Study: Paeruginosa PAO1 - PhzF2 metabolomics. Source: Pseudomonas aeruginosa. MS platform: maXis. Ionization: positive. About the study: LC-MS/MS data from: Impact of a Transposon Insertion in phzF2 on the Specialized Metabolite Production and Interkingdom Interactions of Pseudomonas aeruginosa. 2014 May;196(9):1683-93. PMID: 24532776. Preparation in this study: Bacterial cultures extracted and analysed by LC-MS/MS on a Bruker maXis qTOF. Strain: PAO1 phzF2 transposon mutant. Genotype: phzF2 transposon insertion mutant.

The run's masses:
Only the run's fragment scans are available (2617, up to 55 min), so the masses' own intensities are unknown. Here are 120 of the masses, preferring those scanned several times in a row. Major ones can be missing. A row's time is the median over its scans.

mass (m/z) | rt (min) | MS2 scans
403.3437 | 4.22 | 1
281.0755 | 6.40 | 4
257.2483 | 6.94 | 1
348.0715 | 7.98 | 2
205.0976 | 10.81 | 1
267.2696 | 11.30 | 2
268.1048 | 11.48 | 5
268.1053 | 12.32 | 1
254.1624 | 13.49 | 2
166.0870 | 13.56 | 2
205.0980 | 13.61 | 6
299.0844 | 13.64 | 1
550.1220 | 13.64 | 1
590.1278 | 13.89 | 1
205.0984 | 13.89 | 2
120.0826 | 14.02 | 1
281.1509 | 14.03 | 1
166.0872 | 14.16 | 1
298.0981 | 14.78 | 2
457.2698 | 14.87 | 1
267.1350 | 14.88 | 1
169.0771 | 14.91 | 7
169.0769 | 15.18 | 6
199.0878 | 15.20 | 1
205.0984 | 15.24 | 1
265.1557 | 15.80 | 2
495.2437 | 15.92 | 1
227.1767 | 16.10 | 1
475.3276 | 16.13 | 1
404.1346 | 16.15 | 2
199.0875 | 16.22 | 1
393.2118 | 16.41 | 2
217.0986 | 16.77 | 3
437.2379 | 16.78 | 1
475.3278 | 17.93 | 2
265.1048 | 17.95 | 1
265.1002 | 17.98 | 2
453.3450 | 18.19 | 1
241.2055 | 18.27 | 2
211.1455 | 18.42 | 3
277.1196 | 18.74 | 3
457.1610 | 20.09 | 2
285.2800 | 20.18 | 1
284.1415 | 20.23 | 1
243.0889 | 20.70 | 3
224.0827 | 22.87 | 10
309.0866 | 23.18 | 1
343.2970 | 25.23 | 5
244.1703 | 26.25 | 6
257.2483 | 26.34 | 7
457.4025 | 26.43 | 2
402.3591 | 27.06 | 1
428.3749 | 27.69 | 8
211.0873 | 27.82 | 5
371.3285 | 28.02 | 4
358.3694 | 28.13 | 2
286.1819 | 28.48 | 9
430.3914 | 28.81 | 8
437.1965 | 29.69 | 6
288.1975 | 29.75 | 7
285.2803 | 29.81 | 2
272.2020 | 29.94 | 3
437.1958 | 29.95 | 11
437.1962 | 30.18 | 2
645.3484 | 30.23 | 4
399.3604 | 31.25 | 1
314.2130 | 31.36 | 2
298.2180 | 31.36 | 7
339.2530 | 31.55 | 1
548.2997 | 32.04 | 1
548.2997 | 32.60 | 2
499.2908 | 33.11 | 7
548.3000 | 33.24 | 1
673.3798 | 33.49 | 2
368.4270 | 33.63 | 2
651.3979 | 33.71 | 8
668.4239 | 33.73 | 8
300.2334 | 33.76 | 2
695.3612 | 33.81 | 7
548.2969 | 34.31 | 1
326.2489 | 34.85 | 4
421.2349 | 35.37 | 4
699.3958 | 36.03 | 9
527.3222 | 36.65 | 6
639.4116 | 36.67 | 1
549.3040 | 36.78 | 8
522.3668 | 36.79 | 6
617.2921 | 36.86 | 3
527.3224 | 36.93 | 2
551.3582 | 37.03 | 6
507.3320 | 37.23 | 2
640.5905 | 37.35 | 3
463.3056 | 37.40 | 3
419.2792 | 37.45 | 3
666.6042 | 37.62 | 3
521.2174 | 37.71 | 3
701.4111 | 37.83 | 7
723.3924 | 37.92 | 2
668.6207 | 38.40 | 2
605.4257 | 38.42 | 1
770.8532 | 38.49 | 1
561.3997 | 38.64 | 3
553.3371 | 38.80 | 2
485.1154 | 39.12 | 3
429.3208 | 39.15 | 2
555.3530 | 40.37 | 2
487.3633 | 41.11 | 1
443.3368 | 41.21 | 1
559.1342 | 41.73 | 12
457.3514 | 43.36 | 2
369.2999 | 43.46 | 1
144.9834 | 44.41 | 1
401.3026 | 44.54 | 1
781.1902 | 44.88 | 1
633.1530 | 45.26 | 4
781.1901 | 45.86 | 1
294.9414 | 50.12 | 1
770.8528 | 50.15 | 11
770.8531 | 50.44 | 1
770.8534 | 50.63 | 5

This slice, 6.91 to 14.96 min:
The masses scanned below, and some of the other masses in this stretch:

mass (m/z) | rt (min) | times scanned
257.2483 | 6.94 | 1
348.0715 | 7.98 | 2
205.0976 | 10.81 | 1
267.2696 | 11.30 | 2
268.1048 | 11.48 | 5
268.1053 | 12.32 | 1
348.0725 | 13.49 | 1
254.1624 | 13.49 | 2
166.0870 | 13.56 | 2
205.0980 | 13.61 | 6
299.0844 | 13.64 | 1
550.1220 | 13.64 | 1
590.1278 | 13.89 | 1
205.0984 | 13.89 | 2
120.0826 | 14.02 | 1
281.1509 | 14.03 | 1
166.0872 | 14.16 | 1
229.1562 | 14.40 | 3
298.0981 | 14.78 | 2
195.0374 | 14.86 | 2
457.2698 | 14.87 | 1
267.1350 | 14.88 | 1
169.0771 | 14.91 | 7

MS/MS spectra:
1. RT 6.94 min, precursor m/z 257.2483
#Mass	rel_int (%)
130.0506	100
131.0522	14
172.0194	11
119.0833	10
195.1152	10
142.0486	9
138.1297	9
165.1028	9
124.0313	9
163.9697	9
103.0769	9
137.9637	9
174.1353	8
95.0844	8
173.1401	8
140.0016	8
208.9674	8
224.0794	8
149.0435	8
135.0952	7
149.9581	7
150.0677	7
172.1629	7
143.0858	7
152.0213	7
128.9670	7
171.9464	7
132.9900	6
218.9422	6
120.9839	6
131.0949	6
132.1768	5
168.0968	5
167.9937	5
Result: No confident match or formula.

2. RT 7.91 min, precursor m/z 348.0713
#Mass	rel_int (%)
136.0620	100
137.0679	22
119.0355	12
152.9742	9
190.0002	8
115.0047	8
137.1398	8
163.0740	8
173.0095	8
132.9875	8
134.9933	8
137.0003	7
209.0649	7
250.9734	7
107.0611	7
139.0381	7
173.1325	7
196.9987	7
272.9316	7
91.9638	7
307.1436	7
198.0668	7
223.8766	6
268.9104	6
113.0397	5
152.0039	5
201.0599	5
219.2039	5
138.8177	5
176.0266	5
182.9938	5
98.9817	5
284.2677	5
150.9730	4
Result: [M+H]+ of C10H14N5O7P: adenosine 5'-monophosphate, Nc1ncnc2c1ncn2C1OC(COP(=O)(O)O)C(O)C1O, or an isomer much like it. (p = 0.92)

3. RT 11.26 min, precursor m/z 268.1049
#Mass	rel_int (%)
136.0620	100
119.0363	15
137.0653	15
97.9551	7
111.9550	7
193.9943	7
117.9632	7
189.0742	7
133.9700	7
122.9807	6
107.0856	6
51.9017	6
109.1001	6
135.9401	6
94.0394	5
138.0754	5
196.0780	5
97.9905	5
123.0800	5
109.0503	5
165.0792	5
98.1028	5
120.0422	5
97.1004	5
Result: C10H14N5O4+; most likely C10H13N5O4 as [M+H]+. No structure assigned. (p = 0.92). Class: Purine nucleosides.
Fragment ions:
94.0394 C4H4N3+ (loss of C6H10N2O4)
97.1004 C7H13+ (loss of C3HN5O4)
119.0363 C5H3N4+ (loss of C5H11NO4)
136.0620 C5H6N5+ (loss of C5H8O4)
Ranked candidates for C10H13N5O4 [M+H]+:
Adenosine, Nc1ncnc2c1ncn2C1OC(CO)C(O)C1O 16%
2-(hydroxymethyl)-5-(2-imino-1H-purin-9-yl)oxolane-3,4-diol, N=c1nc2c(c[nH]1)ncn2C1OC(CO)C(O)C1O 4%
not listed 80%

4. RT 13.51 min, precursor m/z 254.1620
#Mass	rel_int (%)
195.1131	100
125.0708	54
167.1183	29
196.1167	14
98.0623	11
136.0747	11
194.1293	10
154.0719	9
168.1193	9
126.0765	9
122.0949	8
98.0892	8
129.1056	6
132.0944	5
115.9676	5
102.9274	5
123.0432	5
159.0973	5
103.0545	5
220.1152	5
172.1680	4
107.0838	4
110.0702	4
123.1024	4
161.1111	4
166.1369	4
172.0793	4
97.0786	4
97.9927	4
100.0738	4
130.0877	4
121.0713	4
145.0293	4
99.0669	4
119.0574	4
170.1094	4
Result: Tentatively Verpacamide A, NC(N)=NCCCC1NC(=O)C2CCCN2C1=O or a related isomer (C11H19N5O2, [M+H]+). (p = 0.63). Class: Carboxylic acids and derivatives.
Fragment ions:
103.0545 C8H7+ (loss of C3H13N5O2)
110.0702 C5H8N3+ (loss of C6H12N2O2)
122.0949 C8H12N+ (loss of C3H8N4O2)
123.0432 C7H7O2+ (loss of C4H13N5)
125.0708 C6H9N2O+ (loss of C5H11N3O)
130.0877 C6H12NO2+ (loss of C5H8N4)
154.0719 C5H8N5O+ (loss of C6H12O)
167.1183 C9H15N2O+ (loss of C2H5N3O)
194.1293 C10H16N3O+ (loss of CH4N2O)
195.1131 C10H15N2O2+ (loss of CH5N3)

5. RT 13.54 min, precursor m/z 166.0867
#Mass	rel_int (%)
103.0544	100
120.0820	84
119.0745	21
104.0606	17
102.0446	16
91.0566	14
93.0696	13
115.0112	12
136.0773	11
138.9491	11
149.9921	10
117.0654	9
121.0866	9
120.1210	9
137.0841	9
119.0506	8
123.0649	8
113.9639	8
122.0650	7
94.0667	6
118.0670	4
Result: C9H12NO2+; most likely C9H11NO2 as [M+H]+. No structure assigned. (p = 0.94).
Fragment ions:
93.0696 C7H9+ (loss of C2H3NO2)
94.0667 C6H8N+ (loss of C3H4O2)
103.0544 C8H7+ (loss of CH5NO2)
119.0506 C8H7O+ (loss of CH5NO)
120.0820 C8H10N+ (loss of CH2O2)
136.0773 C8H10NO+ (loss of CH2O)
Ranked candidates for C9H11NO2 [M+H]+:
Phenylalanine, NC(Cc1ccccc1)C(=O)O 32%
not listed 68%

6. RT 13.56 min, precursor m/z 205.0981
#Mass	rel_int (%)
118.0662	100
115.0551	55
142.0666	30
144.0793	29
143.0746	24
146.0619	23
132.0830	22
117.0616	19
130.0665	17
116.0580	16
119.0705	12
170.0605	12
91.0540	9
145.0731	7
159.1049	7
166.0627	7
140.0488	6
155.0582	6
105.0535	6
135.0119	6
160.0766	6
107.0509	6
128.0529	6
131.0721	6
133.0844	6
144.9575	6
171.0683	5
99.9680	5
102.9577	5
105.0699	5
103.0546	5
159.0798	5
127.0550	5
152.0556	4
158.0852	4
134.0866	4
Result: C11H13N2O2+; most likely C11H12N2O2 as [M+H]+. No structure assigned. (p = 0.96).
Fragment ions:
91.0540 C7H7+ (loss of C4H6N2O2)
103.0546 C8H7+ (loss of C3H6N2O2)
105.0699 C8H9+ (loss of C3H4N2O2)
115.0551 C9H7+ (loss of C2H6N2O2)
118.0662 C8H8N+ (loss of C3H5NO2)
127.0550 C10H7+ (loss of CH6N2O2)
130.0665 C9H8N+ (loss of C2H5NO2)
140.0488 C10H6N+
142.0666 C10H8N+ (loss of CH5NO2)
144.0793 C10H10N+ (loss of CH3NO2)
160.0766 C10H10NO+ (loss of CH3NO)
170.0605 C11H8NO+ (loss of H2O + NH3)

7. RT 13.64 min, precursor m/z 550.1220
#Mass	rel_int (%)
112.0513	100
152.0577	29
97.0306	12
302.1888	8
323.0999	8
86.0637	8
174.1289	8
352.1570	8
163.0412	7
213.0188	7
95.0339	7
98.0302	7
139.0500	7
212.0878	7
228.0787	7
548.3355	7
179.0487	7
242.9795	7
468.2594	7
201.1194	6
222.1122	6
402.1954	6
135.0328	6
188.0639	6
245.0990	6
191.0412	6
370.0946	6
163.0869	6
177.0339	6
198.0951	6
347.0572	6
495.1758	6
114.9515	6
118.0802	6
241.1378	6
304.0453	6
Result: Ion formula probably C18H25N5O13P+. (p = 0.58).
Fragment ions:
139.0500 C6H7N2O2+
174.1289 C12H16N+
212.0878 C5H14N3O6+
302.1888 C17H24N3O2+
Ranked candidates for C18H24N5O13P [M+H]+:
Nc1ccn(C2OC(CO)C(OP(=O)(O)OCC3OC(n4ccc(=O)[nH]c4=O)C(O)C3O)C2O)c(=O)n1 20%
Nc1ccn(C2OC(COP(=O)(O)OC3C(CO)OC(n4ccc(=O)[nH]c4=O)C3O)C(O)C2O)c(=O)n1 16%
Nc1ccn(C2OC(COP(=O)(O)OC3C(O)C(CO)OC3n3ccc(=O)[nH]c3=O)C(O)C2O)c(=O)n1 6%
Nc1ccn(C2OC(CO)C(C(OP(=O)(O)O)C3OC(n4ccc(=O)[nH]c4=O)C(O)C3O)C2O)c(=O)n1 4%
Nc1ccn(C2OC(CO)C(OP(=O)(O)C(O)C3OC(n4ccc(=O)[nH]c4=O)C(O)C3O)C2O)c(=O)n1 4%
not listed 50%

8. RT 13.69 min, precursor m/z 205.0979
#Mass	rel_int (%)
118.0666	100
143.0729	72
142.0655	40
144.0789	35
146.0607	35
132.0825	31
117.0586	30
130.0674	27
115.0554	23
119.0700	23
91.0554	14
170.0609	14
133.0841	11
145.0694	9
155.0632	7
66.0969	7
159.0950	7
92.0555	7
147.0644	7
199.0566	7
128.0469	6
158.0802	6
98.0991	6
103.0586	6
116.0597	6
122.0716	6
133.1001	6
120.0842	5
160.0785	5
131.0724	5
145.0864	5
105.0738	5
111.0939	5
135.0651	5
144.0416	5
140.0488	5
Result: C11H13N2O2+; most likely C11H12N2O2 as [M+H]+. No structure assigned. (p = 0.97).
Fragment ions:
91.0554 C7H7+ (loss of C4H6N2O2)
115.0554 C9H7+ (loss of C2H6N2O2)
118.0666 C8H8N+ (loss of C3H5NO2)
132.0825 C9H10N+ (loss of C2H3NO2)
133.1001 C10H13+ (loss of CN2O2)
140.0488 C10H6N+
142.0655 C10H8N+ (loss of CH5NO2)
146.0607 C9H8NO+ (loss of C2H5NO)
170.0609 C11H8NO+ (loss of H2O + NH3)

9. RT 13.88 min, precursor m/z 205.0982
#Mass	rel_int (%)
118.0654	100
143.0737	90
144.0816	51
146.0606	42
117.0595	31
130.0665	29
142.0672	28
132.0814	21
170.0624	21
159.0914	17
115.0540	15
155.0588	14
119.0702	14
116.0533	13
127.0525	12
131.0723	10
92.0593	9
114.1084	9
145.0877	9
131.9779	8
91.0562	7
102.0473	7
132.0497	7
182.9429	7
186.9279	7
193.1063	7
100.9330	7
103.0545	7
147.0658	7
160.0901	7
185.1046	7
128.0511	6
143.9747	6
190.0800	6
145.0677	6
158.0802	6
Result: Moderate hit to Tryptophan, NC(Cc1c[nH]c2ccccc12)C(=O)O; C11H12N2O2 as [M+H]+. The formula is firmer than the structure. Class: Organoheterocyclic compounds > Indoles and derivatives.
Fragment ions:
103.0545 C8H7+ (loss of C3H6N2O2)
115.0540 C9H7+ (loss of C2H6N2O2)
118.0654 C8H8N+ (loss of C3H5NO2)
128.0511 C9H6N+ (loss of C2H7NO2)
130.0665 C9H8N+ (loss of C2H5NO2)
132.0814 C9H10N+ (loss of C2H3NO2)
144.0816 C10H10N+ (loss of CH3NO2)
146.0606 C9H8NO+ (loss of C2H5NO)
159.0914 C10H11N2+ (loss of CH2O2)

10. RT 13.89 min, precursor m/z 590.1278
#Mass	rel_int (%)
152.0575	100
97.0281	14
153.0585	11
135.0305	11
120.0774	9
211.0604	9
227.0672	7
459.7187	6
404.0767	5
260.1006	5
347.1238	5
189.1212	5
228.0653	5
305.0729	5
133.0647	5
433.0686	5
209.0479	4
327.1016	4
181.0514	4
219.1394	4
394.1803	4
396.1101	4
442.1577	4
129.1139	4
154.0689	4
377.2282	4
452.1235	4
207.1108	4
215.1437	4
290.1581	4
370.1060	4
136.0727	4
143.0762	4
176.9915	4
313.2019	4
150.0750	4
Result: C19H25N7O13P+; most likely C19H24N7O13P as [M+H]+. No structure assigned. (p = 0.75). Class: Purine nucleotides.
Fragment ions:
97.0281 C5H5O2+
120.0774 C3H10N3O2+
129.1139 C5H13N4+
219.1394 C14H19O2+
394.1803 C16H24N7O5+ (loss of C3HO8P)
Ranked candidates for C19H24N7O13P [M+H]+:
Nc1nc2c(ncn2C2OC(CO)C(OP(=O)(O)OCC3OC(n4ccc(=O)[nH]c4=O)C(O)C3O)C2O)c(=O)[nH]1 15%
N=c1nc(O)c2ncn(C3OC(COP(=O)(O)OC4C(O)C(CO)OC4n4ccc(O)nc4=O)C(O)C3O)c2[nH]1 10%
Nc1nc2c(ncn2C2OC(COP(=O)(O)OCC3OC(n4ccc(=O)[nH]c4=O)C(O)C3O)C(O)C2O)c(=O)[nH]1 9%
Nc1nc2c(ncn2C2OC(COP(=O)(O)OC3C(CO)OC(n4ccc(=O)[nH]c4=O)C3O)C(O)C2O)c(=O)[nH]1 8%
Nc1nc2c(ncn2C2OC(CO)C(O)C2OP(=O)(O)OC2C(O)C(CO)OC2n2ccc(=O)[nH]c2=O)c(=O)[nH]1 5%
not listed 53%

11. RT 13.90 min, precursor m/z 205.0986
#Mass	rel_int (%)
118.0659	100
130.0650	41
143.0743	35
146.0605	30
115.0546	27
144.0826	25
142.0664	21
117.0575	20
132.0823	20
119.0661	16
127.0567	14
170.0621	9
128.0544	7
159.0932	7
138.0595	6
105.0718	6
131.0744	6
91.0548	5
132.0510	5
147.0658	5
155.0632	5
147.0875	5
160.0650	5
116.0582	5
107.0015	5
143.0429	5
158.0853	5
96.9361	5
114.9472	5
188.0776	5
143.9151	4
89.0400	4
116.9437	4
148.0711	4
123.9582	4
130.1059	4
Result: [M+H]+ of C11H12N2O2. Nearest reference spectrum Tryptophan, NC(Cc1c[nH]c2ccccc12)C(=O)O; the fit is partial, so an isomer is as likely. Compound class: Indoles and derivatives.
Fragment ions:
89.0400 C7H5+ (loss of C4H8N2O2)
91.0548 C7H7+ (loss of C4H6N2O2)
115.0546 C9H7+ (loss of C2H6N2O2)
118.0659 C8H8N+ (loss of C3H5NO2)
130.0650 C9H8N+ (loss of C2H5NO2)
132.0823 C9H10N+ (loss of C2H3NO2)
142.0664 C10H8N+ (loss of CH5NO2)
146.0605 C9H8NO+ (loss of C2H5NO)
159.0932 C10H11N2+ (loss of CH2O2)

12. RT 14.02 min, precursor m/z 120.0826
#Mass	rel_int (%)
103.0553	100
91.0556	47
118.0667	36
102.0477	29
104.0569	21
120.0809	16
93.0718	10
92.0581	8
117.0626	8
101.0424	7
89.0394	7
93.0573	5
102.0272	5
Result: The ion is C8H10N+. (p = 0.92).
Fragment ions:
89.0394 C7H5+ (loss of CH5N)
91.0556 C7H7+ (loss of CH3N)
103.0553 C8H7+ (loss of NH3)
120.0809 precursor

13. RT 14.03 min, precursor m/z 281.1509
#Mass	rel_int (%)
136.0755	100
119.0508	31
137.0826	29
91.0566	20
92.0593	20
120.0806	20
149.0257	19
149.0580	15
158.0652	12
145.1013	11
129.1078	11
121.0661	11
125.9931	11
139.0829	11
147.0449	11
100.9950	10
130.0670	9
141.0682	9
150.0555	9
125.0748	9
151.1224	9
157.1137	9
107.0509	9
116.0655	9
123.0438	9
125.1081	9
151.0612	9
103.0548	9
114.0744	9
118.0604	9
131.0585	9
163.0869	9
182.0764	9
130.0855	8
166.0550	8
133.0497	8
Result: C14H21N2O4+; most likely C14H20N2O4 as [M+H]+. No structure assigned. (p = 0.84). Class: Carboxylic acids and derivatives.
Fragment ions:
103.0548 C8H7+ (loss of C6H14N2O4)
119.0508 C8H7O+ (loss of C6H14N2O3)
120.0806 C8H10N+ (loss of C6H11NO4)
121.0661 C8H9O+ (loss of C6H12N2O3)
123.0438 C7H7O2+ (loss of C7H14N2O2)
125.1081 C7H13N2+ (loss of C7H8O4)
130.0855 C6H12NO2+ (loss of C8H9NO2)
133.0497 C5H9O4+ (loss of C9H12N2)
136.0755 C8H10NO+ (loss of C6H11NO3)
145.1013 C11H13+ (loss of C3H8N2O4)
147.0449 C9H7O2+ (loss of C5H14N2O2)
150.0555 C8H8NO2+ (loss of C6H13NO2)
151.1224 C9H15N2+ (loss of C5H6O4)
163.0869 C9H11N2O+ (loss of C5H10O3)
Ranked candidates for C14H20N2O4 [M+H]+:
CC(C)(N)CC(=O)NC(Cc1ccc(O)cc1)C(=O)O 9%
CC(C)(CN)C(=O)NC(Cc1ccc(O)cc1)C(=O)O 4%
not listed 87%

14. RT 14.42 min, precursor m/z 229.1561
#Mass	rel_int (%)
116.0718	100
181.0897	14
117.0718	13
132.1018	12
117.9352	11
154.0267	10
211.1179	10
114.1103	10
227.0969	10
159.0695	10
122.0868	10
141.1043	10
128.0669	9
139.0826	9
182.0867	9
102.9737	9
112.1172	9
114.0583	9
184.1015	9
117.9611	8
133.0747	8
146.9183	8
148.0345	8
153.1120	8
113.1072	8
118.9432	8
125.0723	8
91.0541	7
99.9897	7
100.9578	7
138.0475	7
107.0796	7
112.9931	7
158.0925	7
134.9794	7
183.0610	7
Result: Unknown.

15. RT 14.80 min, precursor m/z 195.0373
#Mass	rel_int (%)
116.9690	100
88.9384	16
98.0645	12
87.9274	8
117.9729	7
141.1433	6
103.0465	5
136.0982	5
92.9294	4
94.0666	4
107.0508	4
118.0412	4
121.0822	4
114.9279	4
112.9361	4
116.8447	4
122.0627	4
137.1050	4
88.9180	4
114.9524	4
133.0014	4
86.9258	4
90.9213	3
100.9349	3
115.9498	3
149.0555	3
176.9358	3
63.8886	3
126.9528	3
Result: Likely inorganic or metal-containing ion. This scan alone may not settle the call. (p = 0.78)

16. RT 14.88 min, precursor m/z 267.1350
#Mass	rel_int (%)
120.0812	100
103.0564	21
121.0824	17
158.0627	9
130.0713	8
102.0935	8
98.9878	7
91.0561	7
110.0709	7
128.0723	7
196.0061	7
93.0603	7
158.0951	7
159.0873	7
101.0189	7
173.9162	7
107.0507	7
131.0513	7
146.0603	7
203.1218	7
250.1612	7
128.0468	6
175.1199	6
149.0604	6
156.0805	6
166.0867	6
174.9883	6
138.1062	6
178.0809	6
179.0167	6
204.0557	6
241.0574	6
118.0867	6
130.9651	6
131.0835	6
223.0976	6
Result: Ion formula probably C13H19N2O4+. (p = 0.59). Class: Carboxylic acids and derivatives.
Fragment ions:
107.0507 C7H7O+ (loss of C6H12N2O3)
118.0867 C5H12NO2+ (loss of C8H7NO2)
120.0812 C8H10N+ (loss of C5H9NO4)
128.0723 C6H10NO2+ (loss of C7H9NO2)
146.0603 C9H8NO+ (loss of C4H11NO3)
149.0604 C9H9O2+ (loss of C4H10N2O2)
156.0805 C11H10N+
158.0951 C11H12N+ (loss of C2H7NO4)
166.0867 C9H12NO2+ (loss of C4H7NO2)
223.0976 C12H15O4+ (loss of CH4N2)

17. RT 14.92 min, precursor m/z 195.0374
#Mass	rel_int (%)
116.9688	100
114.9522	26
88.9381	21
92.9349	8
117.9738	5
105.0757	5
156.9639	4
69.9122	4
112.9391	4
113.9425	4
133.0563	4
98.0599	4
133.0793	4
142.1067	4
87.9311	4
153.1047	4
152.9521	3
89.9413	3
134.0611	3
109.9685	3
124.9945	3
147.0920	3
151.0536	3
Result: Likely inorganic or metal-containing ion. (p = 0.80)

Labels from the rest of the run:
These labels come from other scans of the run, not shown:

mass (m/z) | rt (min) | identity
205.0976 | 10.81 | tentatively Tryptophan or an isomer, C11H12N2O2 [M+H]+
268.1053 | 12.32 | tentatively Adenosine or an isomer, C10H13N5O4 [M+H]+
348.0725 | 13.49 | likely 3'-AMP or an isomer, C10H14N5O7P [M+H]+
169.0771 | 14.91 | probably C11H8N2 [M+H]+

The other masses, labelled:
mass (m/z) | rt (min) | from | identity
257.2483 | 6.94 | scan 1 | unlabelled
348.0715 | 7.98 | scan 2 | adenosine 5'-monophosphate or an isomer, C10H14N5O7P [M+H]+
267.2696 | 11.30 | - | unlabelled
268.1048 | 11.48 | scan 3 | probably C10H13N5O4 [M+H]+
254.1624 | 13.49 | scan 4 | tentatively Verpacamide A or an isomer, C11H19N5O2 [M+H]+
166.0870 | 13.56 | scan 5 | probably C9H11NO2 [M+H]+
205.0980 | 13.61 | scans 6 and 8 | probably C11H12N2O2 [M+H]+
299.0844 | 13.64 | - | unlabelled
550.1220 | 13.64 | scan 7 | tentatively C18H25N5O13P+
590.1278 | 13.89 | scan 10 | probably C19H24N7O13P [M+H]+
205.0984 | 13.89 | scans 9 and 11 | tentatively Tryptophan or an isomer, C11H12N2O2 [M+H]+
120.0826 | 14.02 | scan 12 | C8H10N+
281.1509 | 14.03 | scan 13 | probably C14H20N2O4 [M+H]+
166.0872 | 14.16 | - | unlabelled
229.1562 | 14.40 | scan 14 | unlabelled
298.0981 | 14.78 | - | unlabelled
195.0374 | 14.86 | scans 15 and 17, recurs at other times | probably an inorganic or metal-containing ion (perhaps background, or a peak's tail)
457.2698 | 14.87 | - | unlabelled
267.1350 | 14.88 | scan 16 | tentatively C13H19N2O4+